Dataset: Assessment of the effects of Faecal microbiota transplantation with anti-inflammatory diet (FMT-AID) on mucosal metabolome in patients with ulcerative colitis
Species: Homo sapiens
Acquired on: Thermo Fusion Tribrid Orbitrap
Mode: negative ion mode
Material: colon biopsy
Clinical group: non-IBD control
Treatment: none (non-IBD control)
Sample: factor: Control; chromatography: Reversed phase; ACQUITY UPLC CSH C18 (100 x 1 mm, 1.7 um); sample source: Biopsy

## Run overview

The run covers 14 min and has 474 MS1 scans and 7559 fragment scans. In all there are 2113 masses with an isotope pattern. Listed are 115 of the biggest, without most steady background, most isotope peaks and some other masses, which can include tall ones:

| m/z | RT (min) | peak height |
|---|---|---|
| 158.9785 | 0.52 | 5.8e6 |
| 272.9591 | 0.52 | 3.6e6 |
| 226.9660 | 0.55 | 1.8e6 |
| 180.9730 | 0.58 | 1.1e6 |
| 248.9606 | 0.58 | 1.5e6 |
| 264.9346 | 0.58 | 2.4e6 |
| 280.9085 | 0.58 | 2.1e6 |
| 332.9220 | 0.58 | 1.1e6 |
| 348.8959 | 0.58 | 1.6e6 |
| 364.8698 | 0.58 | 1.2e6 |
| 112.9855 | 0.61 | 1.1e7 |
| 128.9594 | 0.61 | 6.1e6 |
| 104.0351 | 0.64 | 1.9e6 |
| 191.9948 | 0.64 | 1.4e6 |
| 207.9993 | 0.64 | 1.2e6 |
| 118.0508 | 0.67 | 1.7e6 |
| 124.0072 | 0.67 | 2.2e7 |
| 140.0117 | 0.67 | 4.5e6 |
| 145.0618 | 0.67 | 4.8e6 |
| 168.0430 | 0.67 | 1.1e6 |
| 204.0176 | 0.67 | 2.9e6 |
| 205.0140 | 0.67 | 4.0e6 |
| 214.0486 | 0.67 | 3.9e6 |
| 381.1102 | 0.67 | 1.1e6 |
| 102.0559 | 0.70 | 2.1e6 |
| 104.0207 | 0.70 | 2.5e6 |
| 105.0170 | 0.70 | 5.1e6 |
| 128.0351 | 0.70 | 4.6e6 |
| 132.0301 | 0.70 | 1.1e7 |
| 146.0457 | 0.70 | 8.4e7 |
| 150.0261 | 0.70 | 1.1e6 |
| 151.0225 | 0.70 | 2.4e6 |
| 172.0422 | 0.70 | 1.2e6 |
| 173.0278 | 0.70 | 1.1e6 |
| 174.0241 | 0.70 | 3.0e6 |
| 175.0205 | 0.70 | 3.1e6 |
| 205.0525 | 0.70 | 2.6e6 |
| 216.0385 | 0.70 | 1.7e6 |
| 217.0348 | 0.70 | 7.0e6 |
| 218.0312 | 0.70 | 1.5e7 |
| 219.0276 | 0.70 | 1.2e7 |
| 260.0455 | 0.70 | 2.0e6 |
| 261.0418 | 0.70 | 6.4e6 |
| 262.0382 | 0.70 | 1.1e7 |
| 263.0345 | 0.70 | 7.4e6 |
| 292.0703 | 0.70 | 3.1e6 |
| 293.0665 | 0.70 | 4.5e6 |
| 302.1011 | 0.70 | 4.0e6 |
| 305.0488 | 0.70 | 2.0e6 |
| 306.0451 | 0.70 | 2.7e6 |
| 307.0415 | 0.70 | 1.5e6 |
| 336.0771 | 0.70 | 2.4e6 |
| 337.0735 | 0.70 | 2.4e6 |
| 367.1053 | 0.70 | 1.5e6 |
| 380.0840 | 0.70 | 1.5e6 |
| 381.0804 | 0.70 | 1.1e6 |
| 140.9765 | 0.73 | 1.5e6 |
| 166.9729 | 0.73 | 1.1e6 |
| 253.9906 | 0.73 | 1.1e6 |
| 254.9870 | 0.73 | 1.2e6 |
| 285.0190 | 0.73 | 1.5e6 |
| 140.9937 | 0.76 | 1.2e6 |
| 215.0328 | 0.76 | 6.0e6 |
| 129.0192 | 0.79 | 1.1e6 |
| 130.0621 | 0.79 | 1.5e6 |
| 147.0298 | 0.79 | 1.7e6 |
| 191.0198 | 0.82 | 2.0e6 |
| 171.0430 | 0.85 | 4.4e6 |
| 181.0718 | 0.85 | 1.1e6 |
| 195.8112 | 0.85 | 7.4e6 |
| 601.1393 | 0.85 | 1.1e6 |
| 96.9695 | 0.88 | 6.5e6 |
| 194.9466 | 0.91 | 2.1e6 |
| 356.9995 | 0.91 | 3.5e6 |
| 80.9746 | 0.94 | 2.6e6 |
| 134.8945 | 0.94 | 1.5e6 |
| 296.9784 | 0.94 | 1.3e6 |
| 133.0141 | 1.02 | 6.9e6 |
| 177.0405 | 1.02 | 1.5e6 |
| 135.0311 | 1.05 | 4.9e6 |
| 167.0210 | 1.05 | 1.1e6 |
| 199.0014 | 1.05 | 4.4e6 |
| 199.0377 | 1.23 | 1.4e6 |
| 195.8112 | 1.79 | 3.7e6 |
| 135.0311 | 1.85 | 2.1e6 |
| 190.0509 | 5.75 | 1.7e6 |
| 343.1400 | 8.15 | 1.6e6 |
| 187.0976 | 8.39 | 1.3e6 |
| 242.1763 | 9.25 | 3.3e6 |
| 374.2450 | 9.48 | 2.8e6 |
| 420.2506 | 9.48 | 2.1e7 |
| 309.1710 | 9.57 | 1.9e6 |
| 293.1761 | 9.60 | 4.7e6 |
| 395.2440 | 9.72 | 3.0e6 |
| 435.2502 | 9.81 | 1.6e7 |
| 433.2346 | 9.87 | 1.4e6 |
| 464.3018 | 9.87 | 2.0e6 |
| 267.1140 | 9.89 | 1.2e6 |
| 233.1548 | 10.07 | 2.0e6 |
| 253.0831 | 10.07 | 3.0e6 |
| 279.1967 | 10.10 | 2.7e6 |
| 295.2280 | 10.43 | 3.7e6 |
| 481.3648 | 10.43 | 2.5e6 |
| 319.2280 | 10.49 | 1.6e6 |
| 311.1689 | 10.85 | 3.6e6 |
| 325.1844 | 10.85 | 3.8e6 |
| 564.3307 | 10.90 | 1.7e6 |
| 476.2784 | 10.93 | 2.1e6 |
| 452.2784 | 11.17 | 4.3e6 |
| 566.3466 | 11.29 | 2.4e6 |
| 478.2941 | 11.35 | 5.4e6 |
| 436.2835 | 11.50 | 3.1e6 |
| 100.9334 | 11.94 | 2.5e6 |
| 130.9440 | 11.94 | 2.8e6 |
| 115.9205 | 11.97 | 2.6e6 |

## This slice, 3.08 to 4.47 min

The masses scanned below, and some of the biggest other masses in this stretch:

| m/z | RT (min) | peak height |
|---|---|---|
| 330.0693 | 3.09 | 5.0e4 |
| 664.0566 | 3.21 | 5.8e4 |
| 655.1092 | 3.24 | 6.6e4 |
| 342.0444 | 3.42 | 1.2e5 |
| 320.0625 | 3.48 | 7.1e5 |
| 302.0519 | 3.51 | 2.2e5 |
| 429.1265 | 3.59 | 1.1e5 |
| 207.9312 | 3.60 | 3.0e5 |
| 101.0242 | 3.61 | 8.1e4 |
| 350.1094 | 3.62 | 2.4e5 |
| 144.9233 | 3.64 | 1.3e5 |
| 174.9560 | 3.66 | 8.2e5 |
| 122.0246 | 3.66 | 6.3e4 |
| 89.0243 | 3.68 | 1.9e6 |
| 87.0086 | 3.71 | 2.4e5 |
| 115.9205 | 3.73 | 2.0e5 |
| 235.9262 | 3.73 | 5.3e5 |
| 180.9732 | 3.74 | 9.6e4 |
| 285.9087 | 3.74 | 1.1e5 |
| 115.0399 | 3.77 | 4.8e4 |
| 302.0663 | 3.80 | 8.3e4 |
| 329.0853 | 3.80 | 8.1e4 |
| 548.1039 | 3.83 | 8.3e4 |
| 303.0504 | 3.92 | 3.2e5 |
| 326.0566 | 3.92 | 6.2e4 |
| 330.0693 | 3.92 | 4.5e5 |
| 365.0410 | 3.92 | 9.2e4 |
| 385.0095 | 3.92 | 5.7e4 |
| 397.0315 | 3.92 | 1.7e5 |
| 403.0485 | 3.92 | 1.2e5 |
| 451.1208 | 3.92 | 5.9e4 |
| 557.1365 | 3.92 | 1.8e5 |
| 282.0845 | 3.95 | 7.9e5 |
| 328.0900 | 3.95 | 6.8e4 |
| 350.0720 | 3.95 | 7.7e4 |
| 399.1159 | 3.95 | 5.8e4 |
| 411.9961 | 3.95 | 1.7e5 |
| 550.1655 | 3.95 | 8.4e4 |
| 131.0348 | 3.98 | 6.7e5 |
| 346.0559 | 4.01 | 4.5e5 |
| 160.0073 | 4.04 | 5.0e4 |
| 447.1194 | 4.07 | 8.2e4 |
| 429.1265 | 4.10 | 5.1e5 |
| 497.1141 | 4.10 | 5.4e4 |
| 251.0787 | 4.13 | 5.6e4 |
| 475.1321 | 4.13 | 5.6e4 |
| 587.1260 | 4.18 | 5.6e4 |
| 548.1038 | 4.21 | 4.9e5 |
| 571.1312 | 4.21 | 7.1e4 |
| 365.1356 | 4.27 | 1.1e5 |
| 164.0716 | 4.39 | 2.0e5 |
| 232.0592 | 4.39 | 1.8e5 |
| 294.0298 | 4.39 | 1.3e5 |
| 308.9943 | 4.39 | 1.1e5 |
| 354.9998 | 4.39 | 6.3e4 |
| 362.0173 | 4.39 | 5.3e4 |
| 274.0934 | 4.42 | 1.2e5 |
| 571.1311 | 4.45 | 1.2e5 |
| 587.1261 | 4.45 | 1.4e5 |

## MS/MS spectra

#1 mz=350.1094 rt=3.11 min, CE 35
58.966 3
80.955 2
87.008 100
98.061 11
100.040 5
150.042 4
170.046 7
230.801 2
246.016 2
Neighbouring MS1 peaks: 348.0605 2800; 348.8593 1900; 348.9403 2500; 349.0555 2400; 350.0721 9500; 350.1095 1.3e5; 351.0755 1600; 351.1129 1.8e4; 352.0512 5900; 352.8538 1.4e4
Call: Likely formula C13H21NO10 ([M-H]-, ion C13H20NO10-). (p = 0.96). Class: Organooxygen compounds.
Possible structures for C13H21NO10 [M-H]- (probability):
- N-Acetyl-9-O-acetylneuraminic acid, CC(=O)NC1C(O)CC(O)(C(=O)O)OC1C(O)C(O)COC(C)=O (0.47)
- 7-O-Acetyl-N-acetylneuraminic acid, CC(=O)NC1C(O)CC(O)(C(=O)O)OC1C(OC(C)=O)C(O)CO (0.10)
- CC(=O)NC(C(O)CC(=O)C(=O)O)C(O)C(O)C(O)COC(C)=O (0.05)
- CC(=O)NC1C(O)CC(O)(C(=O)O)OC1C(O)C(CO)OC(C)=O (0.04)
- CC(=O)NC1C(OC(C)=O)CC(O)(C(=O)O)OC1C(O)C(O)CO (0.03)
- not listed (0.31)
Assigned peaks:
- 87.008 C3H3O3-
- 98.061 C5H8NO-
- 100.040 C4H6NO2-
- 170.046 C7H8NO4-

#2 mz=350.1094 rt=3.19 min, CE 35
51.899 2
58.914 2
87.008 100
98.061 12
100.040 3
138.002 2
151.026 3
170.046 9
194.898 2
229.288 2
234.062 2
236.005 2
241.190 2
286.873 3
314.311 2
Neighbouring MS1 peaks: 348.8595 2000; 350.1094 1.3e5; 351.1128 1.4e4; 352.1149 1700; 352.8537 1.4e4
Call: Likely formula C13H21NO10 ([M-H]-, ion C13H20NO10-). (p = 0.94). Class: Organooxygen compounds.
Possible structures for C13H21NO10 [M-H]- (probability):
- N-Acetyl-9-O-acetylneuraminic acid, CC(=O)NC1C(O)CC(O)(C(=O)O)OC1C(O)C(O)COC(C)=O (0.47)
- 7-O-Acetyl-N-acetylneuraminic acid, CC(=O)NC1C(O)CC(O)(C(=O)O)OC1C(OC(C)=O)C(O)CO (0.10)
- CC(=O)NC(C(O)CC(=O)C(=O)O)C(O)C(O)C(O)COC(C)=O (0.05)
- CC(=O)NC1C(O)CC(O)(C(=O)O)OC1C(O)C(CO)OC(C)=O (0.04)
- CC(=O)NC1C(OC(C)=O)CC(O)(C(=O)O)OC1C(O)C(O)CO (0.03)
- not listed (0.31)
Assigned peaks:
- 87.008 C3H3O3-
- 98.061 C5H8NO-
- 170.046 C7H8NO4-

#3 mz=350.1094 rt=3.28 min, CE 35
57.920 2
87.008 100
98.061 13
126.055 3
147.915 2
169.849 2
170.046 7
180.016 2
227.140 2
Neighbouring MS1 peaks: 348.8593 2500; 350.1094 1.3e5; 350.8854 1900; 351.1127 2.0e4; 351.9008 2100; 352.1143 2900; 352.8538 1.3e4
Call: Likely formula C13H21NO10 ([M-H]-, ion C13H20NO10-). (p = 0.95). Class: Organooxygen compounds.
Possible structures for C13H21NO10 [M-H]- (probability):
- N-Acetyl-9-O-acetylneuraminic acid, CC(=O)NC1C(O)CC(O)(C(=O)O)OC1C(O)C(O)COC(C)=O (0.47)
- 7-O-Acetyl-N-acetylneuraminic acid, CC(=O)NC1C(O)CC(O)(C(=O)O)OC1C(OC(C)=O)C(O)CO (0.10)
- CC(=O)NC(C(O)CC(=O)C(=O)O)C(O)C(O)C(O)COC(C)=O (0.05)
- CC(=O)NC1C(O)CC(O)(C(=O)O)OC1C(O)C(CO)OC(C)=O (0.04)
- CC(=O)NC1C(OC(C)=O)CC(O)(C(=O)O)OC1C(O)C(O)CO (0.03)
- not listed (0.31)
Assigned peaks:
- 87.008 C3H3O3-
- 98.061 C5H8NO-
- 170.046 C7H8NO4-

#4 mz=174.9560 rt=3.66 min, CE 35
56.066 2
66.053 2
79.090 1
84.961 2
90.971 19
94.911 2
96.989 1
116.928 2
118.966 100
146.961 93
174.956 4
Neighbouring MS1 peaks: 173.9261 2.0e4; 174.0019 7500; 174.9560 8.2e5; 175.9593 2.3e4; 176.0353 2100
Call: Reads as calcium adduct ion (CaC3H3O6-). (p = 0.89)

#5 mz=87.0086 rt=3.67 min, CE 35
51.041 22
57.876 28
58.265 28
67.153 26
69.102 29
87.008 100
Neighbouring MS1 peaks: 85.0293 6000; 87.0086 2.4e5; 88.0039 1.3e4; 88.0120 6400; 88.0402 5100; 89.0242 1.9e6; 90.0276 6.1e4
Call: Ion formula C3H3O3-; adduct and structure open. Possibly formed in the source. Some main peaks are unassigned, so the spectrum may be mixed.

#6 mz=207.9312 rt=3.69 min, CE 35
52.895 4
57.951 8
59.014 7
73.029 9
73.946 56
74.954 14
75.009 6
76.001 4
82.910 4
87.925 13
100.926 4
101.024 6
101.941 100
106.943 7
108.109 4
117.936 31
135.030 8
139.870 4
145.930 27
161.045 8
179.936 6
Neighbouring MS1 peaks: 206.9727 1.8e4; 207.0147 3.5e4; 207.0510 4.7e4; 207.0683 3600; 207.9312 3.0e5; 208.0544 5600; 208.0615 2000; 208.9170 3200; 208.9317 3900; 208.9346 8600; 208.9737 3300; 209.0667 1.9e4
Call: Likely inorganic or metal-containing ion. (p = 0.80)

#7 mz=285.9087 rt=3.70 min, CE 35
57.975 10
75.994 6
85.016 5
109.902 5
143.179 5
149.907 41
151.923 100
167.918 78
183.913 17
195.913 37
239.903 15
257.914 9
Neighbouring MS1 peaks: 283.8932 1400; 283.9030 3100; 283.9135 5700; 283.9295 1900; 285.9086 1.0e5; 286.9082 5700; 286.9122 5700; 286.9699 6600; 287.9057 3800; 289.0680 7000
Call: Likely inorganic or metal-containing ion. (p = 0.80)

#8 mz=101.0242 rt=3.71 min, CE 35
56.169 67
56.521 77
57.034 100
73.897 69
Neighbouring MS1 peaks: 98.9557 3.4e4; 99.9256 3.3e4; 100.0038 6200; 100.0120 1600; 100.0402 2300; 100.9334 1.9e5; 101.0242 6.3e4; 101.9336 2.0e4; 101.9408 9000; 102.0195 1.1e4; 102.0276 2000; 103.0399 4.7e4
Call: Best ion formula, uncertain: C4H5O3-. A better scan would help confirm this. Some main peaks are unassigned, so the spectrum may be mixed. The spectrum may be mixed.

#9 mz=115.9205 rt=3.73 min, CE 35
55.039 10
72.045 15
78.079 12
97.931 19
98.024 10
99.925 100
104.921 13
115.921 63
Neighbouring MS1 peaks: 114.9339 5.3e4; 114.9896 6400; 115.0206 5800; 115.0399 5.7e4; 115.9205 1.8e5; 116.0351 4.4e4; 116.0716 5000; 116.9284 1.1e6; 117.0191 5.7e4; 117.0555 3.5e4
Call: No annotation.

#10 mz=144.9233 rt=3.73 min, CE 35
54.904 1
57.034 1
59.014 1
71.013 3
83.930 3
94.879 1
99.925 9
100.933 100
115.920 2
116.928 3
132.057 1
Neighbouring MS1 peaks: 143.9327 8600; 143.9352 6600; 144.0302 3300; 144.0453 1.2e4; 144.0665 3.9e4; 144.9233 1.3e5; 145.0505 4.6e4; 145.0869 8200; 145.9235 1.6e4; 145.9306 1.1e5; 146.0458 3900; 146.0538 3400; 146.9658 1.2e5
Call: Likely inorganic or metal-containing ion. (p = 0.80)

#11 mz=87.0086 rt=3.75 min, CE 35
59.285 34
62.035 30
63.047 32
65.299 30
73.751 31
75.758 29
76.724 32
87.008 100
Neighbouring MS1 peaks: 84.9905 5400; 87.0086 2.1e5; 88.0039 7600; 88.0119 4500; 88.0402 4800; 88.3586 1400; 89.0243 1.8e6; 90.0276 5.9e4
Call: Ion formula C3H3O3-; adduct and structure open. Possibly formed in the source. Some main peaks are unassigned, so the spectrum may be mixed.

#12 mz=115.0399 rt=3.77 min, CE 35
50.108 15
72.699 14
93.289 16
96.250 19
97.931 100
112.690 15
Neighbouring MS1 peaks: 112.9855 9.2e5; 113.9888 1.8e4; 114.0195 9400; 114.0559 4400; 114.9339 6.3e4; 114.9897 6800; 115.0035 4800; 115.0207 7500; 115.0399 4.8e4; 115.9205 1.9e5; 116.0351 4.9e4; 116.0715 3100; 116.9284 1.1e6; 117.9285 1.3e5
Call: Ion formula C5H7O3-; adduct and structure open. Possibly formed in the source. Some main peaks are unassigned, so the spectrum may be mixed. The spectrum may be mixed.

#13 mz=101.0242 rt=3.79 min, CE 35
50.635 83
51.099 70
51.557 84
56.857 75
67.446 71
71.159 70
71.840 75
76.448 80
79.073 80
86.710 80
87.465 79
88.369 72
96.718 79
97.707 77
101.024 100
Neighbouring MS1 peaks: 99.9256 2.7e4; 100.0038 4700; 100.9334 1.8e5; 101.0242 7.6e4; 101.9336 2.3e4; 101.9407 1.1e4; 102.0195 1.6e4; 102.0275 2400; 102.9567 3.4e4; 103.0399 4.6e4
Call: Best ion formula, uncertain: C4H5O3-. A better scan would help confirm this. Some main peaks are unassigned, so the spectrum may be mixed. The spectrum may be mixed.

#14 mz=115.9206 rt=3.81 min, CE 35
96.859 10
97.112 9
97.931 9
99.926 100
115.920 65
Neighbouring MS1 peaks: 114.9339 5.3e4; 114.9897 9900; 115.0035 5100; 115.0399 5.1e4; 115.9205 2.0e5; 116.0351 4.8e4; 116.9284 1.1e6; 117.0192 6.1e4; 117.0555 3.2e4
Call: Likely inorganic or metal-containing ion. (p = 0.65)

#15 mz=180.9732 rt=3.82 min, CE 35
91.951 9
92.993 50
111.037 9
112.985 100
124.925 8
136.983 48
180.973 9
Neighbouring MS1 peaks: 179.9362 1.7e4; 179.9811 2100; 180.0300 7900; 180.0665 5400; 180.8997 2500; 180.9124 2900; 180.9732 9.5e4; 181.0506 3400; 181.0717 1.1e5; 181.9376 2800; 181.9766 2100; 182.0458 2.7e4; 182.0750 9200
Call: [M-H+HCOONa]- of C2HF3O2; best candidate, uncertain: Trifluoroacetic acid, O=C(O)C(F)(F)F. Another ion of the same compound would help confirm this. (p = 0.65) The spectrum may be mixed.
Assigned peaks:
- 112.985 C2F3O2- (CHNaO2 lost)
- 136.983 C2HF3NaO2- (CO2 lost)
- 180.973 precursor

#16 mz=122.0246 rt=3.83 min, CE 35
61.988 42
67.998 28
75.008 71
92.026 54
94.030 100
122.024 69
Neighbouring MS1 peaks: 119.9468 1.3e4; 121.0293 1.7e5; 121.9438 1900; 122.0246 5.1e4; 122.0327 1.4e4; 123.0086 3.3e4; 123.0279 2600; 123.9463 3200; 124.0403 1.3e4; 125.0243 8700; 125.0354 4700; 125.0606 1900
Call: Best ion formula, uncertain: C6H4NO2-.

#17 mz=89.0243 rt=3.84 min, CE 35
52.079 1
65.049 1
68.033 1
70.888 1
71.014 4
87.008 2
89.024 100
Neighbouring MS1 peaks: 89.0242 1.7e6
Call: Likely Lactic acid, CC(O)C(=O)O (C3H6O3, [M-H]-).

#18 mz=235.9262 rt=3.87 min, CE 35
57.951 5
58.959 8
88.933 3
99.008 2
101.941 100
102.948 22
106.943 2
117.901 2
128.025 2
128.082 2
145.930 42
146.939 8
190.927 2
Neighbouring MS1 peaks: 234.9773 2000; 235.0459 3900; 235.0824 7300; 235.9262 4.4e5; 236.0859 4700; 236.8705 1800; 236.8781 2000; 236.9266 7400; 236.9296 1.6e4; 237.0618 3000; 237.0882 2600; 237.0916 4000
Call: Likely inorganic or metal-containing ion. (p = 0.80)

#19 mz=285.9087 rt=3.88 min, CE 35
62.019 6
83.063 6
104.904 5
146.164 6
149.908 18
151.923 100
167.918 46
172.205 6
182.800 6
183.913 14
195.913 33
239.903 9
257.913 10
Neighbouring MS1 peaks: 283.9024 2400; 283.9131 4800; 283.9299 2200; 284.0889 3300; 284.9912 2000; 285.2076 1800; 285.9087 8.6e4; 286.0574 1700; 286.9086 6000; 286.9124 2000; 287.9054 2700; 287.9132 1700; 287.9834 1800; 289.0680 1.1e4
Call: Likely inorganic or metal-containing ion. (p = 0.80)

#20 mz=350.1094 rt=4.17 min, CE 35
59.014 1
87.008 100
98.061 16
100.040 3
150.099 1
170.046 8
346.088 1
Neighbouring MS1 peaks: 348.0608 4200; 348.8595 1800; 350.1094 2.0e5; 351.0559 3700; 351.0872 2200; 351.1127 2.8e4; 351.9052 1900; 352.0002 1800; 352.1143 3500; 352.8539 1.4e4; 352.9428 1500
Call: Likely formula C13H21NO10 ([M-H]-, ion C13H20NO10-). (p = 0.96). Class: Organooxygen compounds.
Possible structures for C13H21NO10 [M-H]- (probability):
- N-Acetyl-9-O-acetylneuraminic acid, CC(=O)NC1C(O)CC(O)(C(=O)O)OC1C(O)C(O)COC(C)=O (0.47)
- 7-O-Acetyl-N-acetylneuraminic acid, CC(=O)NC1C(O)CC(O)(C(=O)O)OC1C(OC(C)=O)C(O)CO (0.10)
- CC(=O)NC(C(O)CC(=O)C(=O)O)C(O)C(O)C(O)COC(C)=O (0.05)
- CC(=O)NC1C(O)CC(O)(C(=O)O)OC1C(O)C(CO)OC(C)=O (0.04)
- CC(=O)NC1C(OC(C)=O)CC(O)(C(=O)O)OC1C(O)C(O)CO (0.03)
- not listed (0.31)
Assigned peaks:
- 87.008 C3H3O3-
- 98.061 C5H8NO-
- 170.046 C7H8NO4-

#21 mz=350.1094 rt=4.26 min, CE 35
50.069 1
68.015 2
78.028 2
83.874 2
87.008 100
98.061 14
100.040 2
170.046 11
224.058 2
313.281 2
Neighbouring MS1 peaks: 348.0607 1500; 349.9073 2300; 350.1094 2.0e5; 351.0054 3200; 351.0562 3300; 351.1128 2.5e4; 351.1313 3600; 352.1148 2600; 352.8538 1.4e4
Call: Likely formula C13H21NO10 ([M-H]-, ion C13H20NO10-). (p = 0.96). Class: Organooxygen compounds.
Possible structures for C13H21NO10 [M-H]- (probability):
- N-Acetyl-9-O-acetylneuraminic acid, CC(=O)NC1C(O)CC(O)(C(=O)O)OC1C(O)C(O)COC(C)=O (0.47)
- 7-O-Acetyl-N-acetylneuraminic acid, CC(=O)NC1C(O)CC(O)(C(=O)O)OC1C(OC(C)=O)C(O)CO (0.10)
- CC(=O)NC(C(O)CC(=O)C(=O)O)C(O)C(O)C(O)COC(C)=O (0.05)
- CC(=O)NC1C(O)CC(O)(C(=O)O)OC1C(O)C(CO)OC(C)=O (0.04)
- CC(=O)NC1C(OC(C)=O)CC(O)(C(=O)O)OC1C(O)C(O)CO (0.03)
- not listed (0.31)
Assigned peaks:
- 87.008 C3H3O3-
- 98.061 C5H8NO-
- 170.046 C7H8NO4-

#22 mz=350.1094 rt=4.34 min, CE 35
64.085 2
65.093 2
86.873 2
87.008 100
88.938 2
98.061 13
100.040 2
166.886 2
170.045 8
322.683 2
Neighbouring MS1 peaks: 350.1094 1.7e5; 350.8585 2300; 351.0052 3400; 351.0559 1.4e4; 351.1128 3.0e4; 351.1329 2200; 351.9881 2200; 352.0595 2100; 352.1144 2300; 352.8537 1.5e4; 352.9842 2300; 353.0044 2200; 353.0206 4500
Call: Likely formula C13H21NO10 ([M-H]-, ion C13H20NO10-). (p = 0.95). Class: Organooxygen compounds.
Possible structures for C13H21NO10 [M-H]- (probability):
- N-Acetyl-9-O-acetylneuraminic acid, CC(=O)NC1C(O)CC(O)(C(=O)O)OC1C(O)C(O)COC(C)=O (0.47)
- 7-O-Acetyl-N-acetylneuraminic acid, CC(=O)NC1C(O)CC(O)(C(=O)O)OC1C(OC(C)=O)C(O)CO (0.10)
- CC(=O)NC(C(O)CC(=O)C(=O)O)C(O)C(O)C(O)COC(C)=O (0.05)
- CC(=O)NC1C(O)CC(O)(C(=O)O)OC1C(O)C(CO)OC(C)=O (0.04)
- CC(=O)NC1C(OC(C)=O)CC(O)(C(=O)O)OC1C(O)C(O)CO (0.03)
- not listed (0.31)
Assigned peaks:
- 87.008 C3H3O3-
- 98.061 C5H8NO-
- 170.045 C7H8NO4-

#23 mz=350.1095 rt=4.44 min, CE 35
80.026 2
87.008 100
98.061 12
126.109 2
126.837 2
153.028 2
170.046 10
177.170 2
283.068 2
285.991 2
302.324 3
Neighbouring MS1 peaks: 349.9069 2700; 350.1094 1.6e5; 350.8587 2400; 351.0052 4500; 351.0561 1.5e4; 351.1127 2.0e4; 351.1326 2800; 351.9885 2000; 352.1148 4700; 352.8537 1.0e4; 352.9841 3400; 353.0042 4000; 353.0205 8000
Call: Likely formula C13H21NO10 ([M-H]-, ion C13H20NO10-). (p = 0.95). Class: Organooxygen compounds.
Possible structures for C13H21NO10 [M-H]- (probability):
- N-Acetyl-9-O-acetylneuraminic acid, CC(=O)NC1C(O)CC(O)(C(=O)O)OC1C(O)C(O)COC(C)=O (0.47)
- 7-O-Acetyl-N-acetylneuraminic acid, CC(=O)NC1C(O)CC(O)(C(=O)O)OC1C(OC(C)=O)C(O)CO (0.10)
- CC(=O)NC(C(O)CC(=O)C(=O)O)C(O)C(O)C(O)COC(C)=O (0.05)
- CC(=O)NC1C(O)CC(O)(C(=O)O)OC1C(O)C(CO)OC(C)=O (0.04)
- CC(=O)NC1C(OC(C)=O)CC(O)(C(=O)O)OC1C(O)C(O)CO (0.03)
- not listed (0.31)
Assigned peaks:
- 87.008 C3H3O3-
- 98.061 C5H8NO-
- 170.046 C7H8NO4-

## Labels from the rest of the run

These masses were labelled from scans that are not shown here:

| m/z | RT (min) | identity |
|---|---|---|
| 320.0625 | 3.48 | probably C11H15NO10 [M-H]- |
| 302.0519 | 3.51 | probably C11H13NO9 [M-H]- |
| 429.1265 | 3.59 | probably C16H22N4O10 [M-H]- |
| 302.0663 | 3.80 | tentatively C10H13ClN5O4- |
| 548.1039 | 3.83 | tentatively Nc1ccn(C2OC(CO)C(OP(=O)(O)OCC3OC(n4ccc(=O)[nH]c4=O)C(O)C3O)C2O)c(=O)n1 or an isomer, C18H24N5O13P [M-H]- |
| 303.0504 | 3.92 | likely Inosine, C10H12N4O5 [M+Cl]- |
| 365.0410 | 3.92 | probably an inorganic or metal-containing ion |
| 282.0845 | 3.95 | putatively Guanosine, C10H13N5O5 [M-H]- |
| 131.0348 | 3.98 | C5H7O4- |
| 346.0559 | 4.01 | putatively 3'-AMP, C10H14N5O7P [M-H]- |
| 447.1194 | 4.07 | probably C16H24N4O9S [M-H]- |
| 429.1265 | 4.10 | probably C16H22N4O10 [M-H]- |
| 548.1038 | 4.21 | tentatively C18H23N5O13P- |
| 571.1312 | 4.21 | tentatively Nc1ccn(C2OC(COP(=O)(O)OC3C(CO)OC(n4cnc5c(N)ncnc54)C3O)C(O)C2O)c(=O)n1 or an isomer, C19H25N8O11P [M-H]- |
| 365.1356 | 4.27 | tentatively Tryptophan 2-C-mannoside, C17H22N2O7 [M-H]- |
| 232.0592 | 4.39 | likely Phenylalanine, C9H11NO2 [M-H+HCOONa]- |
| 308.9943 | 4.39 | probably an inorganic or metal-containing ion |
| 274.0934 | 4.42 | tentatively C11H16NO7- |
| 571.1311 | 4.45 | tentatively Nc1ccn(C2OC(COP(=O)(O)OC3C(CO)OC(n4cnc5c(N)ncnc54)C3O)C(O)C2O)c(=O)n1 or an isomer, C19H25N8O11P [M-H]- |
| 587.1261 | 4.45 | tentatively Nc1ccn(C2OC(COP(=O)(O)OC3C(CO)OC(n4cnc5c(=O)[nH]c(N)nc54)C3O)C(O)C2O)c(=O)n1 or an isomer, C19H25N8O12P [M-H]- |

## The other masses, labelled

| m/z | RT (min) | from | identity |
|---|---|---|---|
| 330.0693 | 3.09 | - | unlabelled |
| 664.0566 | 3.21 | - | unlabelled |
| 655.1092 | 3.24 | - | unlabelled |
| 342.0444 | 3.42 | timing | probably [M+Na-2H]- of the molecule that gives 320.0625 (C11H15NO10) |
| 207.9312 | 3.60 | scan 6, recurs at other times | probably an inorganic or metal-containing ion (perhaps background, or a peak's tail) |
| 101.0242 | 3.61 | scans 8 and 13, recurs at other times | tentatively C4H5O3- (the spectrum may be mixed) (perhaps background, or a peak's tail) |
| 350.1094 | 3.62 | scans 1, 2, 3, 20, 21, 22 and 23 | probably C13H21NO10 [M-H]- |
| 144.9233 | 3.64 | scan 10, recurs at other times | probably an inorganic or metal-containing ion (perhaps background, or a peak's tail) |
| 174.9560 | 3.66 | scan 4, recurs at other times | probably a calcium adduct ion (perhaps background, or a peak's tail) |
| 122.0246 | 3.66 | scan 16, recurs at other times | tentatively C6H4NO2- (perhaps background, or a peak's tail) |
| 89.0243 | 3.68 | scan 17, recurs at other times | likely Lactic acid, C3H6O3 [M-H]- (perhaps background, or a peak's tail) |
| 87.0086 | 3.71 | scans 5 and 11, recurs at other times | probably C3H3O3- (the spectrum may be mixed) (perhaps background, or a peak's tail) |
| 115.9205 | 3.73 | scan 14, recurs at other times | probably an inorganic or metal-containing ion (perhaps background, or a peak's tail) |
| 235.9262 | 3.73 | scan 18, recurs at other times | probably an inorganic or metal-containing ion (perhaps background, or a peak's tail) |
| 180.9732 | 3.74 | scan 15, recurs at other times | tentatively Trifluoroacetic acid, C2HF3O2 [M-H+HCOONa]- (the spectrum may be mixed), usually a lab contaminant (perhaps background, or a peak's tail) |
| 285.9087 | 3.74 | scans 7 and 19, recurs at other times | probably an inorganic or metal-containing ion (perhaps background, or a peak's tail) |
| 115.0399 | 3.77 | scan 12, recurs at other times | probably C5H7O3- (the spectrum may be mixed) (perhaps background, or a peak's tail) |
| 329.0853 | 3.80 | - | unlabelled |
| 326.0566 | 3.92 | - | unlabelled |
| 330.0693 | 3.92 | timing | probably [M+NO3]- of the molecule that gives 303.0504 (likely Inosine) |
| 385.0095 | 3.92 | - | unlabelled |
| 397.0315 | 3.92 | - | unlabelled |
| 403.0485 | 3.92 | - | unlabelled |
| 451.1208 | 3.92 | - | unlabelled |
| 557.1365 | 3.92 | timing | probably [2M+Na-2H]- of the molecule that gives 303.0504 (likely Inosine) |
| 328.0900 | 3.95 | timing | probably [M+HCOO]- of the molecule that gives 282.0845 (putatively Guanosine) |
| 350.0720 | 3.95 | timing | probably [M-H+HCOONa]- of the molecule that gives 282.0845 (putatively Guanosine) |
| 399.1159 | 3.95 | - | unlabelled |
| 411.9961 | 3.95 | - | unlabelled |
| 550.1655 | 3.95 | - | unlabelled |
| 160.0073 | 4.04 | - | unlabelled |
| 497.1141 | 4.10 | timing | probably [M-H+HCOONa]- of the molecule that gives 429.1265 (C16H22N4O10) |
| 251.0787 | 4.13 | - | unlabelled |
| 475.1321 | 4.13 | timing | probably [M+HCOO]- of the molecule that gives 429.1265 (C16H22N4O10) |
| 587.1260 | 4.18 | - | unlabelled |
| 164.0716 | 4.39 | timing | probably [M-H]- of the molecule that gives 232.0592 (likely Phenylalanine) |
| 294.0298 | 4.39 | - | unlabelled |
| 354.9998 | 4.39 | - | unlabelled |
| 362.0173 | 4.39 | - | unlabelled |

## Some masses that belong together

- At 3.48 min, 2 masses probably come from one molecule, C11H15NO10: 320.0625 [M-H]- and 342.0444 [M+Na-2H]-.
- At 3.92 min, 3 masses probably come from one molecule, likely Inosine (C10H12N4O5): 303.0504 [M+Cl]-, 330.0693 [M+NO3]- and 557.1365 [2M+Na-2H]-.
- At 3.95 min, 3 masses probably come from one molecule, putatively Guanosine (C10H13N5O5): 282.0845 [M-H]-, 328.0900 [M+HCOO]- and 350.0720 [M-H+HCOONa]-.
- At 4.10 min, 3 masses probably come from one molecule, C16H22N4O10: 429.1265 [M-H]-, 475.1321 [M+HCOO]- and 497.1141 [M-H+HCOONa]-.
- At 4.39 min, 2 masses probably come from one molecule, likely Phenylalanine (C9H11NO2): 232.0592 [M-H+HCOONa]- and 164.0716 [M-H]-.